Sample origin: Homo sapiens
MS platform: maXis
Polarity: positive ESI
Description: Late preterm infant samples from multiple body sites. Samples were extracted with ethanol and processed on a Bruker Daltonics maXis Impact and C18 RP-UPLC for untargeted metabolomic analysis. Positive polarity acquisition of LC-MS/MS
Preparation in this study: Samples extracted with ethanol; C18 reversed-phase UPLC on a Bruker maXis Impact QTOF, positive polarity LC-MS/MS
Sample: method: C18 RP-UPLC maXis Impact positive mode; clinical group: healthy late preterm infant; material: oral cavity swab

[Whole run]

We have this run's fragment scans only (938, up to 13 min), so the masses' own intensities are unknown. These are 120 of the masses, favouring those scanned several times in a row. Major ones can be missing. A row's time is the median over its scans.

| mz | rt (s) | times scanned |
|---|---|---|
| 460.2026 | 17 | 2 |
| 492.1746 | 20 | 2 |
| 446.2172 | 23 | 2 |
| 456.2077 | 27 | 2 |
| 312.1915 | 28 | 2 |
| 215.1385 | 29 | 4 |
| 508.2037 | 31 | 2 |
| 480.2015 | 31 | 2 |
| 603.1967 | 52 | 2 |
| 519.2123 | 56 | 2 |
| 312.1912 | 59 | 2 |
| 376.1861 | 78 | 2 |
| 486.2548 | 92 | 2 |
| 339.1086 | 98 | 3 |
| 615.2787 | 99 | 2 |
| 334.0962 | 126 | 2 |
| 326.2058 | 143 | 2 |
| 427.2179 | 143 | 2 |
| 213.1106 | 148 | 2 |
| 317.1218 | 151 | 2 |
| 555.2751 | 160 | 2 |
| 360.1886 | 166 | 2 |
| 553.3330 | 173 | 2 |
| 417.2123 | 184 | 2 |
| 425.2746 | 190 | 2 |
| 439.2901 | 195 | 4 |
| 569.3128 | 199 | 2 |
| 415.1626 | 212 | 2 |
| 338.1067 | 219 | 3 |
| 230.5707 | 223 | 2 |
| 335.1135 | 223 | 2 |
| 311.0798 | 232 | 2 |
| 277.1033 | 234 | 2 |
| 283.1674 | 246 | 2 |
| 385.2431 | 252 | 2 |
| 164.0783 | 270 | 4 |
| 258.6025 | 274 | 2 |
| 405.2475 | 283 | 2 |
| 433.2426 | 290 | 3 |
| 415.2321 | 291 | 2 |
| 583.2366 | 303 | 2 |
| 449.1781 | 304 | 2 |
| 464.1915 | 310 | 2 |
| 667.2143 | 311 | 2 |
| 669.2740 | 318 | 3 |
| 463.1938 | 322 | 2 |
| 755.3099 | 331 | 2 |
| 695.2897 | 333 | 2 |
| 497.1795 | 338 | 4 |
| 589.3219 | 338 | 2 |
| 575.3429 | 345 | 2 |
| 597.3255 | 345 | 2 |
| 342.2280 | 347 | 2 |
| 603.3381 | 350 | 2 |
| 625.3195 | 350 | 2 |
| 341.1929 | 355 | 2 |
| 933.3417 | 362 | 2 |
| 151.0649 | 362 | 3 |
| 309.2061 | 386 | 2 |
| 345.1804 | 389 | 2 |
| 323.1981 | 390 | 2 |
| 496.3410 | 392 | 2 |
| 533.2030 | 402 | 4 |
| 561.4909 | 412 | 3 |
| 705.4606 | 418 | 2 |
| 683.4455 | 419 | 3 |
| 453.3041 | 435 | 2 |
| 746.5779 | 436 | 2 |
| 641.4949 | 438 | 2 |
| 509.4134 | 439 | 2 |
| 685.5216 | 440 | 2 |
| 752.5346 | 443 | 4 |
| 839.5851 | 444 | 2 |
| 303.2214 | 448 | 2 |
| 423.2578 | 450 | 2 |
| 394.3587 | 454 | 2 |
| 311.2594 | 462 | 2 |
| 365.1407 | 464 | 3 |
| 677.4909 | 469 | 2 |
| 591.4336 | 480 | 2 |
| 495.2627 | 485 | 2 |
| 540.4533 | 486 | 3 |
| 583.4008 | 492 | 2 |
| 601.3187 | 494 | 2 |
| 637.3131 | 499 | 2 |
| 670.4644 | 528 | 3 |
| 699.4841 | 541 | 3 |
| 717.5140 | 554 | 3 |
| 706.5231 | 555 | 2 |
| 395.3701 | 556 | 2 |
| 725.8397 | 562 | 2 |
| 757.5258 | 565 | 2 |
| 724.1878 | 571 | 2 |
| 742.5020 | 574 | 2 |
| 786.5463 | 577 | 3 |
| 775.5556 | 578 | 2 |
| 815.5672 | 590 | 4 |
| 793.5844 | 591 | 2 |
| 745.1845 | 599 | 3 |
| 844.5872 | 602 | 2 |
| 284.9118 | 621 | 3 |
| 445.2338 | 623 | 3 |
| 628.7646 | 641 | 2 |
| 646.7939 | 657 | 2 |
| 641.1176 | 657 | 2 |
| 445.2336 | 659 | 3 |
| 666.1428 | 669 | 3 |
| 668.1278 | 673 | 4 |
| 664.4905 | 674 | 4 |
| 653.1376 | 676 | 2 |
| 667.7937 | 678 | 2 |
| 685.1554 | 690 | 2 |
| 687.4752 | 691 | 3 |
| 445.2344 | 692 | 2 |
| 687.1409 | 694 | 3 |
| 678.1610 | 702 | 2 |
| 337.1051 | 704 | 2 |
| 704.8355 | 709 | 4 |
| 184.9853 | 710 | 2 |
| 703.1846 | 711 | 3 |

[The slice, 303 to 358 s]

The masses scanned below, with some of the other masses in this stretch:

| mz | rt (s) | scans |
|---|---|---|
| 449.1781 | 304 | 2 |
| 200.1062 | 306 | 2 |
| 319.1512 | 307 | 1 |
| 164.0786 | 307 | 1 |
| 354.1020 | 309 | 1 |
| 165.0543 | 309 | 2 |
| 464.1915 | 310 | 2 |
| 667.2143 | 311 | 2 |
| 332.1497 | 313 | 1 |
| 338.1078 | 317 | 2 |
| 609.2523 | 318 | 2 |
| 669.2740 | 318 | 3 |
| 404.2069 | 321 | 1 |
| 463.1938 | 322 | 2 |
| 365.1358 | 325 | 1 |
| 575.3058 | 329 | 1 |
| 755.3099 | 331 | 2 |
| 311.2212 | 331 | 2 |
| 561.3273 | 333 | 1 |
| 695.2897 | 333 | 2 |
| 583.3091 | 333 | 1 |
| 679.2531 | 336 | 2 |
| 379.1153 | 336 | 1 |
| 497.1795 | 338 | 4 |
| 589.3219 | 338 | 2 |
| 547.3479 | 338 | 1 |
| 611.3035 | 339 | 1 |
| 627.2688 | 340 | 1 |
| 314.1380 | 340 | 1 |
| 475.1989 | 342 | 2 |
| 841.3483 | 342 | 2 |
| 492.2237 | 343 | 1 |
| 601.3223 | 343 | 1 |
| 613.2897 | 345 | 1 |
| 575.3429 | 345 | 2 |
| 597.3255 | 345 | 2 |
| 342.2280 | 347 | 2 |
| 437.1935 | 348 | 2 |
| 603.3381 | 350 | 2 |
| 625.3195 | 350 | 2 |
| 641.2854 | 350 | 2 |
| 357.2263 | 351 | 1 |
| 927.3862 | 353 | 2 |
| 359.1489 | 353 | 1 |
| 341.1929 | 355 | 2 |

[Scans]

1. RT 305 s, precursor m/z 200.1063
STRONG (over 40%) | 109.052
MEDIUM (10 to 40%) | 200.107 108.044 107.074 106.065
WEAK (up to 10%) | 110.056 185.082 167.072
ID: Tentatively 3-(4-methylanilino)phenol, Cc1ccc(Nc2cccc(O)c2)cc1 or a related isomer (C13H13NO, [M+H]+).
Assigned peaks: m/z 200.107 C13H14NO+ (precursor) | m/z 109.052 C6H7NO+• | m/z 108.044 C6H6NO+ | m/z 107.074 C7H9N+• | m/z 106.065 C7H8N+

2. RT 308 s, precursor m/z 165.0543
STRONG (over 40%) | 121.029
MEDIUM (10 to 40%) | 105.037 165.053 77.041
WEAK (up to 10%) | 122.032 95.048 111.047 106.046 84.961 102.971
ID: Ion formula C9H9O3+; adduct and structure open. A better scan would help confirm this.
Assigned peaks: m/z 165.053 C9H9O3+ (precursor) | m/z 121.029 C7H5O2+ | m/z 95.048 C6H7O+

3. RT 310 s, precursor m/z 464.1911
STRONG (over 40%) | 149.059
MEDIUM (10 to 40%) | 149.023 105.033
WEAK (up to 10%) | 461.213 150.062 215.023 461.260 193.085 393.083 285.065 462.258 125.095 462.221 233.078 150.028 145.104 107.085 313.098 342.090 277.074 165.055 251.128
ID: Ion C23H30NO9+, likely [M+NH4]+ of C23H26O9; structure open. A better scan would help confirm this.
Candidates, with the chance of each: 0.12 O=C(OCCOCCOCCOCCOCCOc1ccc([N+](=O)[O-])cc1)c1ccccc1 as [M+H]+ | 0.07 O=C(OCCOCCOCCOCCOC(=O)c1ccccc1C(=O)O)c1ccccc1 as [M+NH4]+ (in silico) | 0.81 none of these
Assigned peaks: m/z 149.059 C9H9O2+ | m/z 149.023 C8H5O3+ | m/z 105.033 C7H5O+

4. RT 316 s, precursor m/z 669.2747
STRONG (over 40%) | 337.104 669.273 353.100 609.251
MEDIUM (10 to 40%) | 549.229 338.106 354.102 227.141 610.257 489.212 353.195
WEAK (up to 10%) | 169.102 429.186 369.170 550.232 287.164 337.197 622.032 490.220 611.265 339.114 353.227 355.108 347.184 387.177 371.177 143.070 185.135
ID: Tentative composition C30H46NaO15+.
Assigned peaks: m/z 669.273 C30H46NaO15+ (precursor) | m/z 609.251 C28H42NaO13+ | m/z 549.229 C26H38NaO11+ | m/z 489.212 C24H34NaO9+ | m/z 387.177 C20H28NaO6+ | m/z 369.170 C20H26NaO5+ | m/z 353.227 C27H29+ | m/z 347.184 C18H28NaO5+ | m/z 337.197 C26H25+ | m/z 227.141 C14H20NaO+ | m/z 169.102 C13H13+

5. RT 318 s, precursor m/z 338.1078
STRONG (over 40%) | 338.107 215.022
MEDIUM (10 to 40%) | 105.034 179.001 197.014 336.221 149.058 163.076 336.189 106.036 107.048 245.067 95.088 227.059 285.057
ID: Tentative composition C18H18NaO5+. The selected precursor is its M+1 isotope peak.

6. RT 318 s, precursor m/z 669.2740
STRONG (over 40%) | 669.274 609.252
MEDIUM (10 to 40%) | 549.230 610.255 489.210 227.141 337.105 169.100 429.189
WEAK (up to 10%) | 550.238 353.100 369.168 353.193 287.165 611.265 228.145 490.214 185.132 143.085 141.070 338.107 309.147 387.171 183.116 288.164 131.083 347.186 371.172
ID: Tentative composition C30H46NaO15+.
Assigned peaks: m/z 669.274 C30H46NaO15+ (precursor) | m/z 609.252 C28H42NaO13+ | m/z 550.238 C26H39NaO11+• | m/z 549.230 C26H38NaO11+ | m/z 489.210 C24H34NaO9+ | m/z 429.189 C22H30NaO7+ | m/z 369.168 C20H26NaO5+ | m/z 353.193 C17H30NaO6+ | m/z 309.147 C18H22NaO3+ | m/z 287.165 C18H23O3+ | m/z 227.141 C14H20NaO+ | m/z 143.085 C11H11+ | m/z 141.070 C11H9+

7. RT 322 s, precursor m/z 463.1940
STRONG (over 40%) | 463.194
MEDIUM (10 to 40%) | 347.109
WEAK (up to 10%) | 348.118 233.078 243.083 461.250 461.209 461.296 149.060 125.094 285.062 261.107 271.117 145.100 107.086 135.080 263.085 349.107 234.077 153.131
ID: Ion C22H32NaO9+, likely [M+Na]+ of C22H32O9; structure open.
Assigned peaks: m/z 463.194 C22H32NaO9+ (precursor) | m/z 348.118 C16H21NaO7+• | m/z 347.109 C16H20NaO7+ | m/z 285.062 C12H13O8+ | m/z 271.117 C11H20NaO6+ | m/z 233.078 C11H14NaO4+ | m/z 149.060 C9H9O2+ | m/z 135.080 C9H11O+ | m/z 125.094 C6H14NaO+ | m/z 107.086 C8H11+

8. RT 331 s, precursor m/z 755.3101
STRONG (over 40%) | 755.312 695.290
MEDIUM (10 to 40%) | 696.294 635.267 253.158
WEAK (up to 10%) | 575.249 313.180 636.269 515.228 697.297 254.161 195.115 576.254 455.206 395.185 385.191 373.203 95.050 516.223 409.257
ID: Tentative composition C34H52NaO17+.
Assigned peaks: m/z 755.312 C34H52NaO17+ (precursor) | m/z 695.290 C32H48NaO15+ | m/z 635.267 C30H44NaO13+ | m/z 575.249 C28H40NaO11+ | m/z 515.228 C26H36NaO9+ | m/z 455.206 C24H32NaO7+ | m/z 373.203 C22H29O5+ | m/z 313.180 C20H25O3+ | m/z 253.158 C16H22NaO+ | m/z 95.050 C6H7O+

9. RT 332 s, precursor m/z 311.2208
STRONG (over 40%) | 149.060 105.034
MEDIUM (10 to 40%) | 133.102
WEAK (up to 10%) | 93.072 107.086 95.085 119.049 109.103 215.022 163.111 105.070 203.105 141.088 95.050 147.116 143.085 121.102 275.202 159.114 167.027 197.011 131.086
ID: Ion formula C18H31O4+; adduct and structure open. A better scan would help confirm this.
Assigned peaks: m/z 149.060 C9H9O2+ | m/z 133.102 C10H13+ | m/z 119.049 C8H7O+ | m/z 107.086 C8H11+ | m/z 105.070 C8H9+ | m/z 105.034 C7H5O+ | m/z 95.085 C7H11+

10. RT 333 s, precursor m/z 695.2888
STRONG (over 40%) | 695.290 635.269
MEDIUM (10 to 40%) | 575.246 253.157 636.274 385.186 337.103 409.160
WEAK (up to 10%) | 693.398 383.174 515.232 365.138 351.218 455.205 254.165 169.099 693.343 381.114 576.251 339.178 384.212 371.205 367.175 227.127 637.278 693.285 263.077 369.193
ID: Ion C32H48NaO15+, likely [M+Na]+ of C32H48O15; structure open. A better scan would help confirm this.
Assigned peaks: m/z 695.290 C32H48NaO15+ (precursor) | m/z 635.269 C30H44NaO13+ | m/z 575.246 C28H40NaO11+ | m/z 515.232 C19H40NaO14+ | m/z 455.205 C24H32NaO7+ | m/z 385.186 C19H29O8+ | m/z 381.114 C25H17O4+ | m/z 371.205 C17H32NaO7+ | m/z 369.193 C19H29O7+ | m/z 351.218 C20H31O5+ | m/z 339.178 C16H28NaO6+ | m/z 263.077 C10H15O8+ | m/z 254.165 C16H23NaO+• | m/z 253.157 C16H22NaO+ | m/z 227.127 C12H19O4+

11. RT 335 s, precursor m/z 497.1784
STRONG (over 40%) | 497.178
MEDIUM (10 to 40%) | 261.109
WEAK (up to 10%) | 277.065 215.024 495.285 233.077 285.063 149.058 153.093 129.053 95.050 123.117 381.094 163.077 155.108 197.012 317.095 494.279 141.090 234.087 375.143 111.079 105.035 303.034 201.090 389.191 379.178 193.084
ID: Ion C25H30NaO9+, likely [M+Na]+ of C25H30O9; structure open. A better scan would help confirm this.
Assigned peaks: m/z 497.178 C25H30NaO9+ (precursor) | m/z 381.094 C19H18NaO7+ | m/z 379.178 C20H27O7+ | m/z 261.109 C13H18NaO4+ | m/z 201.090 C11H14NaO2+ | m/z 193.084 C9H14NaO3+ | m/z 149.058 C7H10NaO2+ | m/z 129.053 C4H10NaO3+ | m/z 123.117 C9H15+ | m/z 111.079 C5H12NaO+ | m/z 95.050 C6H7O+

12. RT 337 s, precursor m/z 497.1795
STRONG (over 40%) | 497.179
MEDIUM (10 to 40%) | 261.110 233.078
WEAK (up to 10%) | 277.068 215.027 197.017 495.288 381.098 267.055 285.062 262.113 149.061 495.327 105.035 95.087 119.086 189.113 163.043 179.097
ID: Tentative composition C25H30NaO9+. A better scan would help confirm this.
Assigned peaks: m/z 497.179 C25H30NaO9+ (precursor) | m/z 285.062 C12H13O8+ | m/z 277.068 C12H14NaO6+ | m/z 261.110 C13H18NaO4+ | m/z 233.078 C11H14NaO4+ | m/z 189.113 C9H17O4+ | m/z 149.061 C9H9O2+ | m/z 119.086 C9H11+

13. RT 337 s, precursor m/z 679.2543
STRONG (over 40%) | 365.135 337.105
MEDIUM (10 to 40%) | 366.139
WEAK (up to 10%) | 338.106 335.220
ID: Candidate ion formulas, none certain: C28H43N2O17+ 0.18. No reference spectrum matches.

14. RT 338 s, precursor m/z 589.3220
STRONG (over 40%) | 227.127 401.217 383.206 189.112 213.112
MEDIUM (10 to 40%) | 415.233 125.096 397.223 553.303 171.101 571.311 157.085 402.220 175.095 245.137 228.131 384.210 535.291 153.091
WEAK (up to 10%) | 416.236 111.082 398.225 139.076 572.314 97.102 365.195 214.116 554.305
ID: Tentative composition C29H49O12+.
Assigned peaks: m/z 571.311 C29H47O11+ | m/z 553.303 C29H45O10+ | m/z 535.291 C29H43O9+ | m/z 415.233 C21H35O8+ | m/z 401.217 C20H33O8+ | m/z 397.223 C21H33O7+ | m/z 383.206 C20H31O7+ | m/z 365.195 C20H29O6+ | m/z 227.127 C12H19O4+ | m/z 213.112 C11H17O4+ | m/z 189.112 C9H17O4+ | m/z 171.101 C9H15O3+ | m/z 157.085 C8H13O3+ | m/z 153.091 C9H13O2+ | m/z 139.076 C8H11O2+ | m/z 125.096 C8H13O+ | m/z 97.102 C7H13+

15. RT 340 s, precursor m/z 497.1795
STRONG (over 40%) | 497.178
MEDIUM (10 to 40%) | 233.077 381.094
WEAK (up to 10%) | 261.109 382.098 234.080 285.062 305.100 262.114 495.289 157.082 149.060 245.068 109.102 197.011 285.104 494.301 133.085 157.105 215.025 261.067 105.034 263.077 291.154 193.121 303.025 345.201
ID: Tentative composition C25H30NaO9+. A better scan would help confirm this.
Assigned peaks: m/z 497.178 C25H30NaO9+ (precursor) | m/z 381.094 C19H18NaO7+ | m/z 305.100 C14H18NaO6+ | m/z 285.062 C12H13O8+ | m/z 263.077 C10H15O8+ | m/z 261.109 C13H18NaO4+ | m/z 193.121 C10H18NaO2+ | m/z 149.060 C9H9O2+ | m/z 109.102 C8H13+ | m/z 105.034 C7H5O+

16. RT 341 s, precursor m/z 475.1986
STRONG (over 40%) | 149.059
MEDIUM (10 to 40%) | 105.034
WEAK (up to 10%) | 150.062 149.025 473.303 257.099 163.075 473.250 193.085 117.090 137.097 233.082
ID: Appears at about the same time as scan 11, and the two masses fit one molecule, C25H30O9, as [M+Na]+ there and [M+H]+ here. So this ion is probably C25H31O9+.
Candidates for C25H30O9 [M+H]+, with the chance of each: 0.49 O=C(OCCOCCOCCOCCOCCOC(=O)c1ccccc1)C(=O)c1ccccc1 | 0.51 none of these
Assigned peaks: m/z 163.075 C10H11O2+ | m/z 149.059 C9H9O2+ | m/z 105.034 C7H5O+

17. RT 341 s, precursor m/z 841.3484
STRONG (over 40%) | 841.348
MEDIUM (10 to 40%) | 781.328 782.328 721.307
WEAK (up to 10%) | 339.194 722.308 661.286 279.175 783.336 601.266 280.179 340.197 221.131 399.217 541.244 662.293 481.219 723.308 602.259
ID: Losses from the precursor: C2H4O2 to 781.328, C6H12O6 to 661.286. No confident formula. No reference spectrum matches.

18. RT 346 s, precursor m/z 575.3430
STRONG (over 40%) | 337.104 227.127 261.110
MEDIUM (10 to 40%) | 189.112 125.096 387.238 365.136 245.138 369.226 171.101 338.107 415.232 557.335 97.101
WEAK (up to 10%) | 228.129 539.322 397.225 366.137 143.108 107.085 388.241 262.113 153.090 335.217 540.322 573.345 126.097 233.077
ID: Tentative composition C29H51O11+.

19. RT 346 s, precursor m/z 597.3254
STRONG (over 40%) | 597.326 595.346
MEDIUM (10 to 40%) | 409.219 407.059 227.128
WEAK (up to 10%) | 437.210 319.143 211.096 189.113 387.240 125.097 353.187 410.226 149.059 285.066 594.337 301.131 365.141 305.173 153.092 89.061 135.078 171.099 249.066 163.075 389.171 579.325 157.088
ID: Ion formula C29H50NaO11+; adduct and structure open. A better scan would help confirm this.

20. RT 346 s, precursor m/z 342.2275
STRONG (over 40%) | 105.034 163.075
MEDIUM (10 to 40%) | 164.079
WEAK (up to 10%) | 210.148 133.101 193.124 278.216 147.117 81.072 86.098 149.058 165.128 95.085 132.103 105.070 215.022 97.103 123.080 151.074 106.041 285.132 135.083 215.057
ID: Ion C18H32NO5+, likely [M+NH4]+ of C18H28O5; structure open.
Candidates for C18H28O5 [M+NH4]+, with the chance of each: 0.24 2-[2-(2-ethoxypropoxy)propoxy]propyl benzoate, CCOC(C)COC(C)COC(C)COC(=O)c1ccccc1 | 0.05 CC(C)OCC(C)OCCOCC(C)OC(=O)c1ccccc1 | 0.71 none of these
Assigned peaks: m/z 193.124 C12H17O2+ | m/z 165.128 C11H17O+ | m/z 163.075 C10H11O2+ | m/z 147.117 C11H15+ | m/z 133.101 C10H13+ | m/z 105.070 C8H9+ | m/z 105.034 C7H5O+ | m/z 95.085 C7H11+

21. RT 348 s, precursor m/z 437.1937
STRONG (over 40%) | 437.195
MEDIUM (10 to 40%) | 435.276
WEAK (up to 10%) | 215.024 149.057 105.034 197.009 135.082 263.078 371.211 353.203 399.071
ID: Tentative composition C24H30NaO6+. A better scan would help confirm this.

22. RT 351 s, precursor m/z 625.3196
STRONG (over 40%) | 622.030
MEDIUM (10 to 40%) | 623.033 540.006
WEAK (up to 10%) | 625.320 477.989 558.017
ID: Tentative composition C30H50NaO12+. A better scan would help confirm this. Much of the strong signal is not assigned to this ion.

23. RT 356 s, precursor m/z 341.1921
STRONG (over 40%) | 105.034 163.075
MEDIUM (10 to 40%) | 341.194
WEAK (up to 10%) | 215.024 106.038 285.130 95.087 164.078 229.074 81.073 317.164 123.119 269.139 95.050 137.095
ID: No confident formula. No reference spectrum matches.

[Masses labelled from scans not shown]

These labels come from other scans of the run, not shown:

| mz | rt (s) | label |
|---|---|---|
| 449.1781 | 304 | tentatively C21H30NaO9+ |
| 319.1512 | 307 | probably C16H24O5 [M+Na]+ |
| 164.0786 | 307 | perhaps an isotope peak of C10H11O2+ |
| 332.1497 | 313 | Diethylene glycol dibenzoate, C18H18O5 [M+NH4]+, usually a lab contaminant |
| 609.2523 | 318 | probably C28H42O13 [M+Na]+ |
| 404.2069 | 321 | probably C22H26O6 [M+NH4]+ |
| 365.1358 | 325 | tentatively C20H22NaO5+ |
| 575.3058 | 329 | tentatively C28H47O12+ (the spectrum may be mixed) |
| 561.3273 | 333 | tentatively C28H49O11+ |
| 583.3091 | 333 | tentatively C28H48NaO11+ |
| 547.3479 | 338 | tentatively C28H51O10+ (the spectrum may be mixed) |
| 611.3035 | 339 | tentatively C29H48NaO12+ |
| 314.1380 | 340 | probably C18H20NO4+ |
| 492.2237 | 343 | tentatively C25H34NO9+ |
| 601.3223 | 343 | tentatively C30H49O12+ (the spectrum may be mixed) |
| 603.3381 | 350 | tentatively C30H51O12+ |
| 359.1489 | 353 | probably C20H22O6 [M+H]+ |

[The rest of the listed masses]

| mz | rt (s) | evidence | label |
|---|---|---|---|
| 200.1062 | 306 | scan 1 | tentatively 3-(4-methylanilino)phenol or an isomer, C13H13NO [M+H]+ |
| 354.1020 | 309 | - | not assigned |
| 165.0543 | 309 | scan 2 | probably C9H9O3+ |
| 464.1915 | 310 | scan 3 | probably C23H26O9 [M+NH4]+ |
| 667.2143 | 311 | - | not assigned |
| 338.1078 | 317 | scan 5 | perhaps an isotope peak of C18H18NaO5+ |
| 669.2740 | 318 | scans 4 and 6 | tentatively C30H46NaO15+ |
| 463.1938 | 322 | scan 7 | probably C22H32O9 [M+Na]+ |
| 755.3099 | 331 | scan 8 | tentatively C34H52NaO17+ |
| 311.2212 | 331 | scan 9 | probably C18H31O4+ |
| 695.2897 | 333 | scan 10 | probably C32H48O15 [M+Na]+ |
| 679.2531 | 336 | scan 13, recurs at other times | not assigned (perhaps background, or a peak's tail) |
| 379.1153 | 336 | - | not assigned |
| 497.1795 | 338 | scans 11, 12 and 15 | probably C25H30O9 [M+Na]+ |
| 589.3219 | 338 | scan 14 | tentatively C29H49O12+ |
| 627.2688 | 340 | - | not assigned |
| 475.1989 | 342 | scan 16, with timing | probably [M+H]+ of the molecule that gives 497.1795 (C25H30O9) |
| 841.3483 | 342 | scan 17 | not assigned |
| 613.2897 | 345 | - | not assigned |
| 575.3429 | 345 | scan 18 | tentatively C29H51O11+ |
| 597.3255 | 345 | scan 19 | probably C29H50NaO11+ |
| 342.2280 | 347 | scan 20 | probably C18H28O5 [M+NH4]+ |
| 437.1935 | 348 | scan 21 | tentatively C24H30NaO6+ |
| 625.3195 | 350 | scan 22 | tentatively C30H50NaO12+ (the spectrum may be mixed) |
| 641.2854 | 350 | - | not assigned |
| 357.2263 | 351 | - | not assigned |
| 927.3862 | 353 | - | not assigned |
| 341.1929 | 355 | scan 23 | not assigned |

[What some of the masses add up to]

- At 338 s, 2 masses probably come from one molecule, C25H30O9: 497.1795 [M+Na]+ and 475.1989 [M+H]+.